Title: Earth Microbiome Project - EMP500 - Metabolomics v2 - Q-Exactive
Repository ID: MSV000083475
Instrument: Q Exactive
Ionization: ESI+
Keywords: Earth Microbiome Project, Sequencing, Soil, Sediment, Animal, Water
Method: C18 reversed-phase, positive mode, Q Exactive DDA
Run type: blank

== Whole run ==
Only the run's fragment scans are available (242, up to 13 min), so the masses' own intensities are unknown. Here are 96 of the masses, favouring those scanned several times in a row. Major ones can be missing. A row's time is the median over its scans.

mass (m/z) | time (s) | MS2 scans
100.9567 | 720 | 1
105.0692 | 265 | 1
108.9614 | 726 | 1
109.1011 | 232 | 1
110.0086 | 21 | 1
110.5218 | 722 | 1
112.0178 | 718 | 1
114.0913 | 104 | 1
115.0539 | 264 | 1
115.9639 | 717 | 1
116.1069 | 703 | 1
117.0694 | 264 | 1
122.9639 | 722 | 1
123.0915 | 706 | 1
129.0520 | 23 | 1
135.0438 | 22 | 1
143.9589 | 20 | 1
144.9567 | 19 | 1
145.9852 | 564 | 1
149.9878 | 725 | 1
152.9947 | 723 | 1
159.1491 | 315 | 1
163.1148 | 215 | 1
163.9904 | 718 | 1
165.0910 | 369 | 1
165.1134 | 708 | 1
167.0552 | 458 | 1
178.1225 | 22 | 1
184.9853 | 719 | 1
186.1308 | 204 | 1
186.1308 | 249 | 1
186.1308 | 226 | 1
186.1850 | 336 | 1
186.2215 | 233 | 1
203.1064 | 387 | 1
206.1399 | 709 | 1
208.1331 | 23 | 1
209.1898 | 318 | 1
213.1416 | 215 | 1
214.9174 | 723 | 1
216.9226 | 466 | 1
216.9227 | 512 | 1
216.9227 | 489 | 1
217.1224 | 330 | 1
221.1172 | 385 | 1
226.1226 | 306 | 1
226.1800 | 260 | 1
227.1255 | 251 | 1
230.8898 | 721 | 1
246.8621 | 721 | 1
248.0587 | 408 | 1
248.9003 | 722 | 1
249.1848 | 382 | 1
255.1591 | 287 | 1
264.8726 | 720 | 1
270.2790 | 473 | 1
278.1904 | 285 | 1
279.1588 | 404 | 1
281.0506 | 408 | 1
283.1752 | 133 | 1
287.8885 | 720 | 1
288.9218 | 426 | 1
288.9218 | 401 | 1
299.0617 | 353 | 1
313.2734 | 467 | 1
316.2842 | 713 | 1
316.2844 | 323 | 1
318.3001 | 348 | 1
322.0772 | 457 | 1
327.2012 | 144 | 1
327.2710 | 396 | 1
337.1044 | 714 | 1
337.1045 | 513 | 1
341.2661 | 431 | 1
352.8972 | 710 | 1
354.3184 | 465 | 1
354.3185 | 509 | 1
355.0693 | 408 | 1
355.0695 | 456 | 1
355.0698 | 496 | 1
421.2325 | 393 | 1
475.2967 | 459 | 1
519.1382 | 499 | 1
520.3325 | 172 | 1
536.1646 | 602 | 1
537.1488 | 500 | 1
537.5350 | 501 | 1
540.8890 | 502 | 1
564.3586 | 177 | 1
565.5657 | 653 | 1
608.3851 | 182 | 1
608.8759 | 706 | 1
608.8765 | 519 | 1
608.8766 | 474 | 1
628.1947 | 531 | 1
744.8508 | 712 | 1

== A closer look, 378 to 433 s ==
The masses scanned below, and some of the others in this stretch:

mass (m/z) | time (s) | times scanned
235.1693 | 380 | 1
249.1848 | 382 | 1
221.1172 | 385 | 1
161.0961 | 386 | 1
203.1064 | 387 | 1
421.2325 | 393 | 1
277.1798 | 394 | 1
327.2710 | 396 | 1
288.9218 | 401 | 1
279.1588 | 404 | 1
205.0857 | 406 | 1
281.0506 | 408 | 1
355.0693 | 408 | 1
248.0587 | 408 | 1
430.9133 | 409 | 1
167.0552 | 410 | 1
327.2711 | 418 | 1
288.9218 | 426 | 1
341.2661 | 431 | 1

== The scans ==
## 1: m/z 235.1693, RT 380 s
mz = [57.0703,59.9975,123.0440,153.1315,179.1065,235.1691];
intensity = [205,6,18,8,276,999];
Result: Likely 3,5-Ditert-butyl-4-hydroxybenzaldehyde, CC(C)(C)c1cc(C=O)cc(C(C)(C)C)c1O (C15H22O2, [M+H]+). (p = 0.88).
Peak assignments: 57.0703 C4H9+ (*C(C)(C)C); 123.0440 C7H7O2+; 179.1065 C11H15O2+ (*c1cc(C=O)cc(C(C)(C)C)c1O); 235.1691 precursor
Ranked candidates for C15H22O2 [M+H]+: 0.88 3,5-Ditert-butyl-4-hydroxybenzaldehyde, CC(C)(C)c1cc(C=O)cc(C(C)(C)C)c1O; 0.06 3,5-Di-tert-butylsalicylaldehyde, CC(C)(C)c1cc(C=O)c(O)c(C(C)(C)C)c1; 0.06 none of these

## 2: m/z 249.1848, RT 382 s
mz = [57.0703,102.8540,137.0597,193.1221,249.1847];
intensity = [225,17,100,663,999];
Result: Likely 3',5'-Bis(tert-butyl)-4'-hydroxyacetophenone, CC(=O)c1cc(C(C)(C)C)c(O)c(C(C)(C)C)c1 (C16H24O2, [M+H]+). (p = 0.76).
Peak assignments: 57.0703 C4H9+ (*C(C)(C)C); 137.0597 C8H9O2+; 193.1221 C12H17O2+ (*c1cc(C(C)=O)cc(C(C)(C)C)c1O); 249.1847 precursor
Ranked candidates for C16H24O2 [M+H]+: 0.76 3',5'-Bis(tert-butyl)-4'-hydroxyacetophenone, CC(=O)c1cc(C(C)(C)C)c(O)c(C(C)(C)C)c1; 0.03 1-(3,5-ditert-butyl-2-hydroxyphenyl)ethanone, CC(=O)c1cc(C(C)(C)C)cc(C(C)(C)C)c1O; 0.03 7-tert-butyl-2,2,8-trimethyl-3,4-dihydrochromen-6-ol, Cc1c2c(cc(O)c1C(C)(C)C)CCC(C)(C)O2; 0.18 none of these

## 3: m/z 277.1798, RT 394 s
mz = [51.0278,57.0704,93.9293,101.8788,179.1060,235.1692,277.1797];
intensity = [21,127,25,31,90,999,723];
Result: [M+H]+ of C17H24O3; a weak lead is (2,6-ditert-butyl-4-formylphenyl) acetate, CC(=O)Oc1c(C(C)(C)C)cc(C=O)cc1C(C)(C)C or something close to it. (p = 0.51).
Peak assignments: 57.0704 C4H9+; 179.1060 C11H15O2+ (C6H10O lost); 235.1692 C15H23O2+ (C2H2O lost); 277.1797 precursor
Ranked candidates for C17H24O3 [M+H]+: 0.23 (2,6-ditert-butyl-4-formylphenyl) acetate, CC(=O)Oc1c(C(C)(C)C)cc(C=O)cc1C(C)(C)C; 0.05 (2,4-ditert-butyl-6-formylphenyl) acetate, CC(=O)Oc1c(C=O)cc(C(C)(C)C)cc1C(C)(C)C; 0.03 (3,6-ditert-butyl-2-formylphenyl) acetate, CC(=O)Oc1c(C(C)(C)C)ccc(C(C)(C)C)c1C=O; 0.03 CC(=O)OC=C1C=C(C(C)(C)C)C(=O)C(C(C)(C)C)=C1; 0.66 none of these

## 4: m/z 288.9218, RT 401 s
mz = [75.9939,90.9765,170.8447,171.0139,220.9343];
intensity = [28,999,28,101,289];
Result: Likely inorganic or metal-containing ion. (p = 0.65)

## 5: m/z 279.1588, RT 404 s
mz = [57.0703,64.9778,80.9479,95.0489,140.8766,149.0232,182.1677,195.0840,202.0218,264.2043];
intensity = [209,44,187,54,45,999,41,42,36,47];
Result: Ranked ion formulas (unconfirmed): C16H23O4+, score 0.57. The first would be C16H22O4 as [M+H]+. Assuming C16H23O4+: fragments: 149.0232 C8H5O3+, 95.0489 C6H7O+, 57.0703 C4H9+.

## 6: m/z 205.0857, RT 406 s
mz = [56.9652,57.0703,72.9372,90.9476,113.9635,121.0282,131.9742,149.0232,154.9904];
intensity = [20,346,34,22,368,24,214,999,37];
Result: Likely Monobutyl phthalate, CCCCOC(=O)c1ccccc1C(=O)O (C12H14O4, [M+H-H2O]+). (p = 0.74).
Peak assignments: 57.0703 C4H9+ (*CCCC); 149.0232 C8H5O3+ (*C(=O)c1ccccc1C(=O)O)
Ranked candidates for C12H14O4 [M+H-H2O]+: 0.74 Monobutyl phthalate, CCCCOC(=O)c1ccccc1C(=O)O; 0.26 none of these

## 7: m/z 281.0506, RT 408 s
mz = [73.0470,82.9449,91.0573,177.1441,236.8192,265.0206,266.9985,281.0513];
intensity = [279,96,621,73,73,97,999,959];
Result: Likely siloxane background ion. (p = 0.95)

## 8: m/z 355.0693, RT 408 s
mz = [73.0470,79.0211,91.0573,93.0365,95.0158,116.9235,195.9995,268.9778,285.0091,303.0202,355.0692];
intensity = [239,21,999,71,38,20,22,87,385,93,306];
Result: Likely siloxane background ion. (p = 0.95)

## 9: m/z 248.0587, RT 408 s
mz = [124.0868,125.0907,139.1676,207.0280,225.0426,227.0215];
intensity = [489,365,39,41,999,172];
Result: Likely siloxane background ion. (p = 0.95)

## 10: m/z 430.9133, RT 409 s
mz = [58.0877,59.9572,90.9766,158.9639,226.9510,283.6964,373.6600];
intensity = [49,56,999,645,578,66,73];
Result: Likely salt cluster ion. (p = 0.84)

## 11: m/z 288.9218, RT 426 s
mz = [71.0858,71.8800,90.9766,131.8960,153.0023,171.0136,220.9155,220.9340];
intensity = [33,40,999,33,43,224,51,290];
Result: Likely inorganic or metal-containing ion. (p = 0.65)

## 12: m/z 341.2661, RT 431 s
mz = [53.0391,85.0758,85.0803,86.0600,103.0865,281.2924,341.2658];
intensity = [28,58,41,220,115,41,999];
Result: Ion formula C18H38NaO4+; adduct and structure open. Another ion of the same compound would help confirm this.

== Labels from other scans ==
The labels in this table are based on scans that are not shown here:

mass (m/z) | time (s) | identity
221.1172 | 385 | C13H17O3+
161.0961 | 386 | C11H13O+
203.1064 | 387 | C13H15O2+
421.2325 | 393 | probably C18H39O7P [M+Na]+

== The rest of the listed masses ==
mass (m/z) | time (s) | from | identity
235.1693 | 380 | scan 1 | likely 3,5-Ditert-butyl-4-hydroxybenzaldehyde, C15H22O2 [M+H]+, usually a lab contaminant
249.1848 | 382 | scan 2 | likely 3',5'-Bis(tert-butyl)-4'-hydroxyacetophenone, C16H24O2 [M+H]+, usually a lab contaminant
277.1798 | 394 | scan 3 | tentatively (2,6-ditert-butyl-4-formylphenyl) acetate or an isomer, C17H24O3 [M+H]+, usually a lab contaminant
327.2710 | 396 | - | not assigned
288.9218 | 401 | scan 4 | probably an inorganic or metal-containing ion
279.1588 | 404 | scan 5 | not assigned
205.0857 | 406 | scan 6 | likely Monobutyl phthalate, C12H14O4 [M+H-H2O]+, usually a lab contaminant
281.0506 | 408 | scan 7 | probably a siloxane background ion
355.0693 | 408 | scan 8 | probably a siloxane background ion
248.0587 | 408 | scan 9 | probably a siloxane background ion
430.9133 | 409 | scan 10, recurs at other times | probably a salt cluster ion (perhaps background, or a peak's tail)
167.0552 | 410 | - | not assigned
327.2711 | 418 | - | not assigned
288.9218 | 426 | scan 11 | probably an inorganic or metal-containing ion
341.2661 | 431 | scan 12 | probably C18H38NaO4+